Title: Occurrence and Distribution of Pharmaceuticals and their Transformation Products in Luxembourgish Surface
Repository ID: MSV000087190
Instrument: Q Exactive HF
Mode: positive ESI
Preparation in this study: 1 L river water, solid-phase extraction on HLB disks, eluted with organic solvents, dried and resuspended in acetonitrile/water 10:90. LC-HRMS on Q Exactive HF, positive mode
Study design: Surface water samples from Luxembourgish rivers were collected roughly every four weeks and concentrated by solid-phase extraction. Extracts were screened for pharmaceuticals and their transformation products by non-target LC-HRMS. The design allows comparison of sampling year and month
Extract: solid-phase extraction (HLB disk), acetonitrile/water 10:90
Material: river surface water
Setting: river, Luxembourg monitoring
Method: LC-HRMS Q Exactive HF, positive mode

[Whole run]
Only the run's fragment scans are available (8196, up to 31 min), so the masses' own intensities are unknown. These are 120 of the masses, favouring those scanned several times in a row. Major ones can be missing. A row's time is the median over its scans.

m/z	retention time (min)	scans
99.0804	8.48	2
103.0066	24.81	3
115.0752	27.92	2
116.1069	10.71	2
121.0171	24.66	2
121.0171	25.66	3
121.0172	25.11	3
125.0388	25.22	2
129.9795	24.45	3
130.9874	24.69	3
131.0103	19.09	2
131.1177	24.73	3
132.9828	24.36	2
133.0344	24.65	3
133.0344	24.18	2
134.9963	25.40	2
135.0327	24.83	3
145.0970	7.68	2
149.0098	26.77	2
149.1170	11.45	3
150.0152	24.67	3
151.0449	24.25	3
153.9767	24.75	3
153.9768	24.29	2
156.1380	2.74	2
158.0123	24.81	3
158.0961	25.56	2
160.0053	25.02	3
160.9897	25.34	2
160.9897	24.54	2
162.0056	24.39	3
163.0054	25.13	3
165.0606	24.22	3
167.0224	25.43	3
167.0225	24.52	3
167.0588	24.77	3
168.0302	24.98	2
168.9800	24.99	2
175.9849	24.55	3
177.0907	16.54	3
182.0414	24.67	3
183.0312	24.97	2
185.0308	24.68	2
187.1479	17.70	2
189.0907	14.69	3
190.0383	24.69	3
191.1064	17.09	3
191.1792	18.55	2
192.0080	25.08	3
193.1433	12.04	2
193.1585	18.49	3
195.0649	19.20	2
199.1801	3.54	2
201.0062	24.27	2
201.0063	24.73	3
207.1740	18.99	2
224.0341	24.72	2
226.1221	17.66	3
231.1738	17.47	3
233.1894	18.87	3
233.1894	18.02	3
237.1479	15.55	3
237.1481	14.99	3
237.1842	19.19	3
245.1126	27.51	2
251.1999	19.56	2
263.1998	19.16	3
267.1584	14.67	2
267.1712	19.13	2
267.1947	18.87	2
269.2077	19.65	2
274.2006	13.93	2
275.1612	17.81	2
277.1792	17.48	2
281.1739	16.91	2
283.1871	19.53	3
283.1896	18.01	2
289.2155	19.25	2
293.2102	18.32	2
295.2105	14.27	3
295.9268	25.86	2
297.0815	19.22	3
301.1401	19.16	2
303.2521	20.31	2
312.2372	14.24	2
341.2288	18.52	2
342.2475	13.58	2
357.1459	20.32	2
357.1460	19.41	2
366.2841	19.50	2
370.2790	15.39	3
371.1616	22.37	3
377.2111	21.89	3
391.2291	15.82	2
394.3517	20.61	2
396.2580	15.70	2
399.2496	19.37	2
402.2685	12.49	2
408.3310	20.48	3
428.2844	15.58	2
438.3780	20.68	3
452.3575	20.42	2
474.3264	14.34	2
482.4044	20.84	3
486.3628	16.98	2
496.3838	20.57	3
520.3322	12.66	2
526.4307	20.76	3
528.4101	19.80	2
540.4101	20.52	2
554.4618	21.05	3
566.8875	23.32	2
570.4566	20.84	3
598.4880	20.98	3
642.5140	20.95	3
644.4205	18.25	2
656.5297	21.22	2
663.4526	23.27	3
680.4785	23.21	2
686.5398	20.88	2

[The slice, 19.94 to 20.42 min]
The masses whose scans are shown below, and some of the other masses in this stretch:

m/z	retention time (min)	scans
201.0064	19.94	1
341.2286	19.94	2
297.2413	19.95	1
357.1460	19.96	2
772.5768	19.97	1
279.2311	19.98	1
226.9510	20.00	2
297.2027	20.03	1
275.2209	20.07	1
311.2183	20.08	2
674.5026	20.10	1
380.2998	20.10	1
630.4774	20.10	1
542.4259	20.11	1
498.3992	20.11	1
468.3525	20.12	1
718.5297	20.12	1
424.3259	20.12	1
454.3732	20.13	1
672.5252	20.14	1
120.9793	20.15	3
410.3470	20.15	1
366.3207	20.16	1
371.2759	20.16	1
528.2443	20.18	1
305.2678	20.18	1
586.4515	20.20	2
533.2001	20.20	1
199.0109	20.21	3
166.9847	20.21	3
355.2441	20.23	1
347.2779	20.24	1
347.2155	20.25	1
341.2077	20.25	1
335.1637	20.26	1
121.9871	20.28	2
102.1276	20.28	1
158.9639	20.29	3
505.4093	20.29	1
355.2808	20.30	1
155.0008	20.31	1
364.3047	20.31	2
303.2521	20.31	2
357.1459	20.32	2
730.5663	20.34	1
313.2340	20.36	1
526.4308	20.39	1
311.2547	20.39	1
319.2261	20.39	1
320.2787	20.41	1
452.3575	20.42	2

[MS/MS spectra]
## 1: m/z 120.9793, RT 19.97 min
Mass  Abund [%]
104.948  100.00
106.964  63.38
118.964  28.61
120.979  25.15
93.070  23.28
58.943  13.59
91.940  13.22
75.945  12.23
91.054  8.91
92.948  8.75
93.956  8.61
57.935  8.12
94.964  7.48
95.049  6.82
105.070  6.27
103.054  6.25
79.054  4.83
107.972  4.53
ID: Likely inorganic or metal-containing ion. Estimated probability 0.80.

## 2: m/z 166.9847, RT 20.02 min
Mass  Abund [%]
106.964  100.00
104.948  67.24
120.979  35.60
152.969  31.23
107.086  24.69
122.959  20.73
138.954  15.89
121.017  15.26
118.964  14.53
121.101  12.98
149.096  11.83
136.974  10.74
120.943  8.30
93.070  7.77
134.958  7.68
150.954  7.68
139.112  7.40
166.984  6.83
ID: Likely inorganic or metal-containing ion. Estimated probability 0.80.

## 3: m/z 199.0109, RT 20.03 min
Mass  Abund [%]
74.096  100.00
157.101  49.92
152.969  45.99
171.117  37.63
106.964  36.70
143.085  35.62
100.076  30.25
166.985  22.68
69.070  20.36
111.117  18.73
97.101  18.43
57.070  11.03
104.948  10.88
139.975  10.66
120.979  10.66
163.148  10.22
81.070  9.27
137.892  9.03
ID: Reads as nickel adduct ion (NiC4H13O5+). A better scan would help confirm this. Estimated probability 0.72.

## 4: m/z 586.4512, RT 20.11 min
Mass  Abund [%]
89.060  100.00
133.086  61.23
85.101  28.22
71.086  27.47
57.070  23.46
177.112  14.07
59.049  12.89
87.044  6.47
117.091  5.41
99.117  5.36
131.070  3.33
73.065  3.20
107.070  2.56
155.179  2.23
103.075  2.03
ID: [M+NH4]+ of C29H60O10; a weak lead is CCCCCCCCCCCOCCOCCOCCOCCOCCOCCOCCOCCOCCO or something close to it. Estimated probability 0.61. Class: Organooxygen compounds.
Annotated peaks: 177.112 C8H17O4+; 133.086 C6H13O3+; 117.091 C6H13O2+; 99.117 C7H15+; 89.060 C4H9O2+; 87.044 C4H7O2+; 85.101 C6H13+; 71.086 C5H11+; 59.049 C3H7O+; 57.070 C4H9+

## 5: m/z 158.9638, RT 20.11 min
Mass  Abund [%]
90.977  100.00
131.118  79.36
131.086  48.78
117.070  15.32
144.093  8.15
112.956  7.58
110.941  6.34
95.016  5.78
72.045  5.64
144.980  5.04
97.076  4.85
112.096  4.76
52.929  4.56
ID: Likely salt cluster ion. Estimated probability 0.80.

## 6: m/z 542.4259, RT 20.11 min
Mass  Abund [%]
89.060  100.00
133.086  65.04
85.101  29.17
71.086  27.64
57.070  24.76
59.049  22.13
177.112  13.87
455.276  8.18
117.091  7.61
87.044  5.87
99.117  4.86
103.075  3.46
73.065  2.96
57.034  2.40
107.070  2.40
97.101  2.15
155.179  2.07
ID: [M+NH4]+ of C27H56O9; a weak lead is CCCCCCCCCCCOCCOCCOCCOCCOCCOCCOCCOCCO or something close to it. Estimated probability 0.59. Class: Organooxygen compounds.
Annotated peaks: 177.112 C8H17O4+; 133.086 C6H13O3+; 117.091 C6H13O2+; 99.117 C7H15+; 89.060 C4H9O2+; 87.044 C4H7O2+; 85.101 C6H13+; 71.086 C5H11+; 59.049 C3H7O+; 57.070 C4H9+

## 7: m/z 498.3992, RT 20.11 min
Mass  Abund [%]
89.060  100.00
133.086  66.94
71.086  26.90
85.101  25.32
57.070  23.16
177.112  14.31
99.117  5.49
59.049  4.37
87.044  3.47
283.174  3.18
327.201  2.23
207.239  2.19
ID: [M+NH4]+ of C25H52O8; a weak lead is CCCCCCCCCCCOCCOCCOCCOCCOCCOCCOCCO or something close to it. Estimated probability 0.52. Class: Organooxygen compounds.
Annotated peaks: 177.112 C8H17O4+; 133.086 C6H13O3+; 99.117 C7H15+; 89.060 C4H9O2+; 85.101 C6H13+; 71.086 C5H11+; 59.049 C3H7O+; 57.070 C4H9+

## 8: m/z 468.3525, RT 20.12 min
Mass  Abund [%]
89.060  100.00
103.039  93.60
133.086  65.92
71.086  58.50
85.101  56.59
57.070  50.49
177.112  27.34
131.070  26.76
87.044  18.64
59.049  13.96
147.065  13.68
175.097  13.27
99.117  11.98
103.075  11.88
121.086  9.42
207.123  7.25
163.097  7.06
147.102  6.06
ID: [M+NH4]+ of C23H46O8; a weak lead is CCCCCCCCCCCOCCOCCOCCOCCOCCOCC(=O)O or something close to it. Estimated probability 0.55.
Annotated peaks: 207.123 C9H19O5+; 177.112 C8H17O4+; 175.097 C8H15O4+; 163.097 C7H15O4+; 147.102 C7H15O3+; 147.065 C6H11O4+; 133.086 C6H13O3+; 131.070 C6H11O3+; 121.086 C5H13O3+; 103.075 C5H11O2+; 103.039 C4H7O3+; 99.117 C7H15+; 89.060 C4H9O2+; 87.044 C4H7O2+; 85.101 C6H13+; 71.086 C5H11+; 59.049 C3H7O+; 57.070 C4H9+

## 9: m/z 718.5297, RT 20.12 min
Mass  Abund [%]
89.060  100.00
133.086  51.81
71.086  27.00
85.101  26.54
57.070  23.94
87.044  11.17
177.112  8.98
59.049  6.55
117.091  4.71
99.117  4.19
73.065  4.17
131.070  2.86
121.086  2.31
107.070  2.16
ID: Ion C35H76NO13+, likely [M+NH4]+ of C35H72O13; structure open. Estimated probability 0.99. Class: Organooxygen compounds.
Annotated peaks: 177.112 C8H17O4+; 133.086 C6H13O3+; 117.091 C6H13O2+; 99.117 C7H15+; 89.060 C4H9O2+; 87.044 C4H7O2+; 85.101 C6H13+; 73.065 C4H9O+; 71.086 C5H11+; 59.049 C3H7O+; 57.070 C4H9+
Candidates for C35H72O13 [M+NH4]+, with the chance of each: 48% CCCCCCCCCCCOCCOCCOCCOCCOCCOCCOCCOCCOCCOCCOCCOCCO; 52% other

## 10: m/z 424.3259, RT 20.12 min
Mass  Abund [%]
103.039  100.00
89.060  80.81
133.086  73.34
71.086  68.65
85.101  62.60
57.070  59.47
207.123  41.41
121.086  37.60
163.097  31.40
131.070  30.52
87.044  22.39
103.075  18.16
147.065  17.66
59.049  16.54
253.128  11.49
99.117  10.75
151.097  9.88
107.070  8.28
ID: Ion C21H46NO7+, likely [M+NH4]+ of C21H42O7; structure open. Estimated probability 0.95.
Annotated peaks: 253.128 C10H21O7+; 207.123 C9H19O5+; 163.097 C7H15O4+; 151.097 C6H15O4+; 147.065 C6H11O4+; 133.086 C6H13O3+; 131.070 C6H11O3+; 121.086 C5H13O3+; 107.070 C4H11O3+; 103.075 C5H11O2+; 103.039 C4H7O3+; 99.117 C7H15+; 89.060 C4H9O2+; 87.044 C4H7O2+; 85.101 C6H13+; 71.086 C5H11+; 59.049 C3H7O+; 57.070 C4H9+
Candidates for C21H42O7 [M+NH4]+, with the chance of each: 50% CCCCCCCCCCCOCCOCCOCCOCCOCC(=O)O; 50% other

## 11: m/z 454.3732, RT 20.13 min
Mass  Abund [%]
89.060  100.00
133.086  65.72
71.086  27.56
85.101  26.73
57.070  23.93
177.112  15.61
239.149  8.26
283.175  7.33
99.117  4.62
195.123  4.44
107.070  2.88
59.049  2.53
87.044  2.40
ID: [M+NH4]+ of C23H48O7; a weak lead is CCCCCCCCCCCOCCOCCOCCOCCOCCOCCO or something close to it. Estimated probability 0.67. Class: Organooxygen compounds.
Annotated peaks: 283.175 C12H27O7+; 239.149 C10H23O6+; 195.123 C8H19O5+; 177.112 C8H17O4+; 133.086 C6H13O3+; 99.117 C7H15+; 89.060 C4H9O2+; 85.101 C6H13+; 71.086 C5H11+; 57.070 C4H9+

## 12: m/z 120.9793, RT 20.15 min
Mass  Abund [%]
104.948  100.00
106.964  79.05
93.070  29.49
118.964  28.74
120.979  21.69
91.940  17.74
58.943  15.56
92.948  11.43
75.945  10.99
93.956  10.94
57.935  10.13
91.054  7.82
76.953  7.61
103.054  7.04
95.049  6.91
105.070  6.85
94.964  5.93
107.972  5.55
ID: Likely inorganic or metal-containing ion. Estimated probability 0.80.

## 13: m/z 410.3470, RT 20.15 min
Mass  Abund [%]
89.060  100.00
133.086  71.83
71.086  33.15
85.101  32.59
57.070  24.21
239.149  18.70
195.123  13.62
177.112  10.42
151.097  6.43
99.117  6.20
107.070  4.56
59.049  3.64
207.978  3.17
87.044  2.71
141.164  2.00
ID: [M+NH4]+ of C21H44O6; a weak lead is 2-[2-[2-[2-(2-undecoxyethoxy)ethoxy]ethoxy]ethoxy]ethanol, CCCCCCCCCCCOCCOCCOCCOCCOCCO or something close to it. Estimated probability 0.56. Class: Organooxygen compounds.
Annotated peaks: 239.149 C10H23O6+; 195.123 C8H19O5+; 151.097 C6H15O4+; 107.070 C4H11O3+; 99.117 C7H15+; 85.101 C6H13+; 71.086 C5H11+; 57.070 C4H9+

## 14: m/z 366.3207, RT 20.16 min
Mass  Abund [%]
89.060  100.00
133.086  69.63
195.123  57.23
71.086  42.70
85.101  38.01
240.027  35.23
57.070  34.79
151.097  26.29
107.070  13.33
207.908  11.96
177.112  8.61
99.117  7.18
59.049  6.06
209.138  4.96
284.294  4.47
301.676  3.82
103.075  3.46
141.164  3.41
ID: Ion C19H44NO5+, likely [M+NH4]+ of C19H40O5; structure open. Estimated probability 0.95. Class: Organooxygen compounds.
Annotated peaks: 284.294 C18H38NO+; 209.138 C9H21O5+; 195.123 C8H19O5+; 151.097 C6H15O4+; 107.070 C4H11O3+; 99.117 C7H15+; 85.101 C6H13+; 71.086 C5H11+; 59.049 C3H7O+; 57.070 C4H9+
Candidates for C19H40O5 [M+NH4]+, with the chance of each: 50% 2-[2-[2-(2-undecoxyethoxy)ethoxy]ethoxy]ethanol, CCCCCCCCCCCOCCOCCOCCOCCO; 4% 2-[2-[2-[2-(9-methyldecoxy)ethoxy]ethoxy]ethoxy]ethanol, CC(C)CCCCCCCCOCCOCCOCCOCCO; 46% other

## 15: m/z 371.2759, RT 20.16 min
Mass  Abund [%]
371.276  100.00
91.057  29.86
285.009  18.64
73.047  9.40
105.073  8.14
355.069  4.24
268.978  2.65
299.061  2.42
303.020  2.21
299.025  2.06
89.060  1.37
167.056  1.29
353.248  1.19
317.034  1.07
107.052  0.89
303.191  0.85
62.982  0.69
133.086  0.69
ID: Comes out with scan 14, and the two masses fit one molecule, C19H40O5, as [M+NH4]+ there and [M+Na]+ here. That would make the ion C19H40NaO5+.

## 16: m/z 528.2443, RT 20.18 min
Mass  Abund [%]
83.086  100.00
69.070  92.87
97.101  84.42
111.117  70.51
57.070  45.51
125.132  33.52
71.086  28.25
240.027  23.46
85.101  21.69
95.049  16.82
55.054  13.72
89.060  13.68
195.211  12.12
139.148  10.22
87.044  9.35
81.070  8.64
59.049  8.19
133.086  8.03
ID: Tentative composition C26H42NO6S2+. Estimated probability 0.51.
Annotated peaks: 240.027 C11H12O2S2+•; 195.211 C14H27+; 139.148 C10H19+; 125.132 C9H17+; 111.117 C8H15+; 97.101 C7H13+; 95.049 C6H7O+; 87.044 C4H7O2+; 85.101 C6H13+; 83.086 C6H11+; 81.070 C6H9+; 71.086 C5H11+; 69.070 C5H9+; 59.049 C3H7O+; 57.070 C4H9+; 55.054 C4H7+

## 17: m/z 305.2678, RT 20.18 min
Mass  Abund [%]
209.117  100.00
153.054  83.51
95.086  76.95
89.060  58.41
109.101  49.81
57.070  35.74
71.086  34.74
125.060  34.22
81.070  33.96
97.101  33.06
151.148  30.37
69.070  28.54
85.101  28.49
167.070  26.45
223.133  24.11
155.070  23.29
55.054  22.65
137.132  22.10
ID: Tentative composition C17H37O4+. Estimated probability 0.63.
Annotated peaks: 151.148 C11H19+; 137.132 C10H17+; 109.101 C8H13+; 97.101 C7H13+; 95.086 C7H11+; 85.101 C6H13+; 81.070 C6H9+; 71.086 C5H11+; 69.070 C5H9+; 57.070 C4H9+; 55.054 C4H7+
Candidates for C17H36O4 [M+H]+, with the chance of each: 14% 2,2-bis(hydroxymethyl)pentadecane-1,3-diol, CCCCCCCCCCCCC(O)C(CO)(CO)CO; 8% 1-O-(2R-hydroxy-tetradecyl)-glycerol, CCCCCCCCCCCCC(O)COCC(O)CO; 5% 2-[2-(2-undecoxyethoxy)ethoxy]ethanol, CCCCCCCCCCCOCCOCCOCCO; 73% other

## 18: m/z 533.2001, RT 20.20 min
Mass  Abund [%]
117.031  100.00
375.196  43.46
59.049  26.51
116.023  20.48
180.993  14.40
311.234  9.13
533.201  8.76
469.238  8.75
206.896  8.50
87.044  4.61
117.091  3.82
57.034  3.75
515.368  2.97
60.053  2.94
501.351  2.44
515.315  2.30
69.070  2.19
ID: Ion C26H38NaO6S2+, likely [M+Na]+ of C26H38O6S2; structure open. Estimated probability 0.81.
Annotated peaks: 533.201 C26H38NaO6S2+ precursor; 469.238 C26H38NaO4S+; 311.234 C20H32NaO+; 180.993 C6H6NaO3S+; 117.031 C6H6NaO+; 116.023 C6H5NaO+•; 87.044 C4H7O2+; 59.049 C3H7O+
Candidates for C26H38O6S2 [M+Na]+, with the chance of each: 14% CCCCCCCCCCCCCC(S(=O)(=O)Oc1ccccc1)S(=O)(=O)Oc1ccccc1 (in silico); 86% other

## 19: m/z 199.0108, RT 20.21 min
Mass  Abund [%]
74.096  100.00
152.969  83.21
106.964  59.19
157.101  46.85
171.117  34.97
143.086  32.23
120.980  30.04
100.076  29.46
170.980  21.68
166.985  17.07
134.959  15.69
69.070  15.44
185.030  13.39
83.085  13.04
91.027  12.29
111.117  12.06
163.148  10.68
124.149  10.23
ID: Reads as nickel adduct ion (NiC4H13O5+). Estimated probability 0.73.

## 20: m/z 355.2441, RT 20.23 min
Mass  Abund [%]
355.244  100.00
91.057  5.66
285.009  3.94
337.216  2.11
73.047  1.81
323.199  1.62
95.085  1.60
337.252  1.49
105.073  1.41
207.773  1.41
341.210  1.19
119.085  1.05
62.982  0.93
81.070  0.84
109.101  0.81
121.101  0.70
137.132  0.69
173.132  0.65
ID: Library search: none. Formula: undetermined. By mass alone: 173.132 C13H17+, 137.132 C10H17+, 121.101 C9H13+, 119.085 C9H11+, 109.101 C8H13+, 95.085 C7H11+, 81.070 C6H9+.

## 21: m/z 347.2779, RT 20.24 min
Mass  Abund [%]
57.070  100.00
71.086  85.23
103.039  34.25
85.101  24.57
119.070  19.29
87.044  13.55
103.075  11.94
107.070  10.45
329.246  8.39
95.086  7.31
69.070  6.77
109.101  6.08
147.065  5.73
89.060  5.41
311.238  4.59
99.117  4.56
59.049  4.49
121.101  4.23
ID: Ion C19H39O5+, likely [M+H]+ of C19H38O5; structure open. Estimated probability 0.96.
Annotated peaks: 147.065 C6H11O4+; 121.101 C9H13+; 119.070 C5H11O3+; 109.101 C8H13+; 107.070 C4H11O3+; 103.075 C5H11O2+; 103.039 C4H7O3+; 99.117 C7H15+; 95.086 C7H11+; 87.044 C4H7O2+; 85.101 C6H13+; 71.086 C5H11+; 69.070 C5H9+; 59.049 C3H7O+; 57.070 C4H9+
Candidates for C19H38O5 [M+H]+, with the chance of each: 48% 2-[2-(2-tridecoxyethoxy)ethoxy]acetic acid, CCCCCCCCCCCCCOCCOCCOCC(=O)O; 52% other

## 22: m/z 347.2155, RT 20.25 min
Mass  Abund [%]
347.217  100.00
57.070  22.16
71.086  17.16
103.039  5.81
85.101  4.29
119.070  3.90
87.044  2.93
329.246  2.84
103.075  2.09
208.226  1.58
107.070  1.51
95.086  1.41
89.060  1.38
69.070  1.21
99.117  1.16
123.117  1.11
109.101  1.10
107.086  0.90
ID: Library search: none. Formula: undetermined. By mass alone: 123.117 C9H15+, 119.070 C5H11O3+, 107.070 C4H11O3+, 103.039 C4H7O3+, 99.117 C7H15+, 95.086 C7H11+, 89.060 C4H9O2+, 87.044 C4H7O2+, 85.101 C6H13+, 71.086 C5H11+, 69.070 C5H9+, 57.070 C4H9+.

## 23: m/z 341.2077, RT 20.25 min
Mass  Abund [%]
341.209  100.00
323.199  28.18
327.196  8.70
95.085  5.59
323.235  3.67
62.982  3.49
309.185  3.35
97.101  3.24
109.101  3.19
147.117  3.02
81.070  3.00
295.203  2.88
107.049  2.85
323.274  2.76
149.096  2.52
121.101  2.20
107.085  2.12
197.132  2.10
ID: Tentative composition C17H34KO4+. This ion alone may not settle the call. Estimated probability 0.74.
Annotated peaks: 341.209 C17H34KO4+ precursor; 323.199 C17H32KO3+; 295.203 C16H32KO2+; 149.096 C10H13O+; 147.117 C11H15+; 121.101 C9H13+; 109.101 C8H13+; 107.085 C8H11+; 107.049 C7H7O+; 97.101 C7H13+; 95.085 C7H11+; 81.070 C6H9+

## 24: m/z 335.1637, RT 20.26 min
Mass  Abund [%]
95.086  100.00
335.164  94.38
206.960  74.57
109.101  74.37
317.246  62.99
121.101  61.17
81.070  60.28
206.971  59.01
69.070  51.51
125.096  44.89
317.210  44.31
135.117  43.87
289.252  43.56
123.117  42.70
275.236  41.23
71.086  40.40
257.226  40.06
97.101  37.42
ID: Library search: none. Formula: undetermined. By mass alone: 135.117 C10H15+, 125.096 C8H13O+, 123.117 C9H15+, 121.101 C9H13+, 109.101 C8H13+, 97.101 C7H13+, 95.086 C7H11+, 81.070 C6H9+, 71.086 C5H11+, 69.070 C5H9+.

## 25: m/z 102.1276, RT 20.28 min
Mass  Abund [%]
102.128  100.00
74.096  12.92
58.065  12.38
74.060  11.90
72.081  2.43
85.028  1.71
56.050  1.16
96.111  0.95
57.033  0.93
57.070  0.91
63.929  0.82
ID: [M+H]+ of C6H15N; best candidate, uncertain: Triethylamine, CCN(CC)CC. Estimated probability 0.55. Class: Organonitrogen compounds.
Annotated peaks: 102.128 C6H16N+ precursor; 74.096 C4H12N+; 72.081 C4H10N+; 58.065 C3H8N+; 57.070 C4H9+
Candidates for C6H15N [M+H]+, with the chance of each: 55% Triethylamine, CCN(CC)CC; 45% other

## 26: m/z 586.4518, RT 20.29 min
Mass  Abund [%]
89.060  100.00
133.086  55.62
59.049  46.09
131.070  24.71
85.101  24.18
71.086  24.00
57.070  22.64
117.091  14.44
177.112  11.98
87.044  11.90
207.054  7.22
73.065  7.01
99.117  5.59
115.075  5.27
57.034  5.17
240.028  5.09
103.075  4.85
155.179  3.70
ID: [M+NH4]+ of C29H60O10; a weak lead is CCCCCCCCCCCOCCOCCOCCOCCOCCOCCOCCOCCOCCO or something close to it. Estimated probability 0.52. Class: Organooxygen compounds.
Annotated peaks: 177.112 C8H17O4+; 133.086 C6H13O3+; 131.070 C6H11O3+; 117.091 C6H13O2+; 115.075 C6H11O2+; 103.075 C5H11O2+; 99.117 C7H15+; 89.060 C4H9O2+; 87.044 C4H7O2+; 85.101 C6H13+; 73.065 C4H9O+; 71.086 C5H11+; 59.049 C3H7O+; 57.070 C4H9+; 57.034 C3H5O+
Candidates for C29H60O10 [M+NH4]+, with the chance of each: 26% CCCCCCCCCCCOCCOCCOCCOCCOCCOCCOCCOCCOCCO; 74% other

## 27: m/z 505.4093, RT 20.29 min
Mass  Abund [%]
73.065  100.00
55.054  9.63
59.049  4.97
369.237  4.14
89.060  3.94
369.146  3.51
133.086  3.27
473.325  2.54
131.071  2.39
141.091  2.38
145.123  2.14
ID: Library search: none. Ranked ion formulas (unconfirmed): C28H57O7+ 0.58. If right, neutral C28H56O7, [M+H]+. If C28H57O7+: fragments: 73.065 C4H9O+, 59.049 C3H7O+, 55.054 C4H7+.

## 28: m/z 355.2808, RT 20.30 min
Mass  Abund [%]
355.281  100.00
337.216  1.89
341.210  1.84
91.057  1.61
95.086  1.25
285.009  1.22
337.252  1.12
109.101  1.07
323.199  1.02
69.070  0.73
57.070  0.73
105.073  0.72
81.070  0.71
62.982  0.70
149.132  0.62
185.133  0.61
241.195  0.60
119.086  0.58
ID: Tentative composition C19H40NaO4+. This ion alone may not settle the call.

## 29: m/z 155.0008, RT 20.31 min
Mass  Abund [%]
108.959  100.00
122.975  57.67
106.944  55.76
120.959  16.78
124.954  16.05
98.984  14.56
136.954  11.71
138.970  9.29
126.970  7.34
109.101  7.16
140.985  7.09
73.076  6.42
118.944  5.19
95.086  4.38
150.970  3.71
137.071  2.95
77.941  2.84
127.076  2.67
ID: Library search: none. Formula: undetermined. Mass differences fit CH4O to 122.975, C2H6O to 108.959.

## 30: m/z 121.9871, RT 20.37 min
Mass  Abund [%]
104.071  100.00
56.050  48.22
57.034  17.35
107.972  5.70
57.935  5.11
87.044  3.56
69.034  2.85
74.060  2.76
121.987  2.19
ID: Likely inorganic or metal-containing ion. A better scan would help confirm this. Estimated probability 0.76.

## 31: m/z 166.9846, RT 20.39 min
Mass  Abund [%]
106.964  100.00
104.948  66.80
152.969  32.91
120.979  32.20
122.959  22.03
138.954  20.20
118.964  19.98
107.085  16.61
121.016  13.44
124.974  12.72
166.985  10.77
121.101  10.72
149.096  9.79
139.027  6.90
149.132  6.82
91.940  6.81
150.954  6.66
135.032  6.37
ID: Likely inorganic or metal-containing ion. Estimated probability 0.80.

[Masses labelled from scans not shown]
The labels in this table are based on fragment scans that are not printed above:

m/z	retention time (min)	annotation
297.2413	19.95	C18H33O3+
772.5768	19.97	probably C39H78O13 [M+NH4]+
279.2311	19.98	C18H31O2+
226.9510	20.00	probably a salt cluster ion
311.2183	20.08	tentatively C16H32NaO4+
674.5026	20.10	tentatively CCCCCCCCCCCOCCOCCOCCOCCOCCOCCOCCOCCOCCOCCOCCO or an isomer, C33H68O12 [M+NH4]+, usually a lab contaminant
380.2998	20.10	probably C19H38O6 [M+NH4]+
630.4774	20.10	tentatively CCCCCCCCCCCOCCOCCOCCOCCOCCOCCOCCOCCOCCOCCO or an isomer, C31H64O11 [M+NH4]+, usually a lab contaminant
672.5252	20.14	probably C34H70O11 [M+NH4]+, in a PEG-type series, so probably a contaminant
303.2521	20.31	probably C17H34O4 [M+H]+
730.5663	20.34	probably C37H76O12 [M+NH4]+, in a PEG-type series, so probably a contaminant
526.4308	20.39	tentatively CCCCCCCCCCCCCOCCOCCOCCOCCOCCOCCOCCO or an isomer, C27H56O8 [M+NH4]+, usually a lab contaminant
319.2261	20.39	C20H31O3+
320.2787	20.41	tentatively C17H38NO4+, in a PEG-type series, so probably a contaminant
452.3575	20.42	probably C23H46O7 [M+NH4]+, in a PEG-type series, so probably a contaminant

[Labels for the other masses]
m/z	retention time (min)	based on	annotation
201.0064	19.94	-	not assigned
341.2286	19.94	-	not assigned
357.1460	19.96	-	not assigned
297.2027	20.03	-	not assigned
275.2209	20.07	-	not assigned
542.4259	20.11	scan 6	tentatively CCCCCCCCCCCOCCOCCOCCOCCOCCOCCOCCOCCO or an isomer, C27H56O9 [M+NH4]+, usually a lab contaminant
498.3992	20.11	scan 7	tentatively CCCCCCCCCCCOCCOCCOCCOCCOCCOCCOCCO or an isomer, C25H52O8 [M+NH4]+, usually a lab contaminant
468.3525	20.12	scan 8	tentatively CCCCCCCCCCCOCCOCCOCCOCCOCCOCC(=O)O or an isomer, C23H46O8 [M+NH4]+, usually a lab contaminant
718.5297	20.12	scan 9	probably C35H72O13 [M+NH4]+, in a PEG-type series, so probably a contaminant
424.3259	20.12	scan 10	probably C21H42O7 [M+NH4]+
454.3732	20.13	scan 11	tentatively CCCCCCCCCCCOCCOCCOCCOCCOCCOCCO or an isomer, C23H48O7 [M+NH4]+, usually a lab contaminant
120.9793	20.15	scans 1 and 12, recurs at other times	probably an inorganic or metal-containing ion (perhaps background, or a peak's tail)
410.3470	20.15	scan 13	tentatively 2-[2-[2-[2-(2-undecoxyethoxy)ethoxy]ethoxy]ethoxy]ethanol or an isomer, C21H44O6 [M+NH4]+, usually a lab contaminant
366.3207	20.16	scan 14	probably C19H40O5 [M+NH4]+, in a PEG-type series, so probably a contaminant
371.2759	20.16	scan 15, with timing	probably [M+Na]+ of the molecule that gives 366.3207 (C19H40O5), in a PEG-type series, so probably a contaminant
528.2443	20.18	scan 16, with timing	probably [M+NH4]+ of the molecule that gives 533.2001 (C26H38O6S2)
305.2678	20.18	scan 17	tentatively C17H37O4+
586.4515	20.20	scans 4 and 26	tentatively CCCCCCCCCCCOCCOCCOCCOCCOCCOCCOCCOCCOCCO or an isomer, C29H60O10 [M+NH4]+, usually a lab contaminant
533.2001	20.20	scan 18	probably C26H38O6S2 [M+Na]+
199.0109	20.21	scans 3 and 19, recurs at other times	probably a nickel adduct ion (perhaps background, or a peak's tail)
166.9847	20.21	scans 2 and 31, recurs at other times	probably an inorganic or metal-containing ion (perhaps background, or a peak's tail)
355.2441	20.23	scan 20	not assigned
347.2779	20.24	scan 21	probably C19H38O5 [M+H]+
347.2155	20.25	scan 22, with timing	probably [M+2Na-H]+ of the molecule that gives 303.2521 (C17H34O4)
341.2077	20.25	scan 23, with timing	probably [M+K]+ of the molecule that gives 303.2521 (C17H34O4)
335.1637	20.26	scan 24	not assigned
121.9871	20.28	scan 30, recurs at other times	probably an inorganic or metal-containing ion (perhaps background, or a peak's tail)
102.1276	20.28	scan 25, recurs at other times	tentatively Triethylamine, C6H15N [M+H]+, usually a lab contaminant (perhaps background, or a peak's tail)
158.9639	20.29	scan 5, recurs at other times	probably a salt cluster ion (perhaps background, or a peak's tail)
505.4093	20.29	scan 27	not assigned
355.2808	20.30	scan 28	tentatively C19H40NaO4+
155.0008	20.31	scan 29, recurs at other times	not assigned (perhaps background, or a peak's tail)
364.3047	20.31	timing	probably [M+NH4]+ of the molecule that gives 347.2779 (C19H38O5)
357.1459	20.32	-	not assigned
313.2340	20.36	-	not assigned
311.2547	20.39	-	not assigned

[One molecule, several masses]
- At 20.16 min, 2 masses probably come from one molecule, C19H40O5, in a PEG-type series, so probably a contaminant: 366.3207 [M+NH4]+ and 371.2759 [M+Na]+.
- At 20.20 min, 2 masses probably come from one molecule, C26H38O6S2: 533.2001 [M+Na]+ and 528.2443 [M+NH4]+.
- At 20.24 min, 2 masses probably come from one molecule, C19H38O5: 347.2779 [M+H]+ and 364.3047 [M+NH4]+.
- At 20.31 min, 3 masses probably come from one molecule, C17H34O4: 303.2521 [M+H]+, 341.2077 [M+K]+ and 347.2155 [M+2Na-H]+.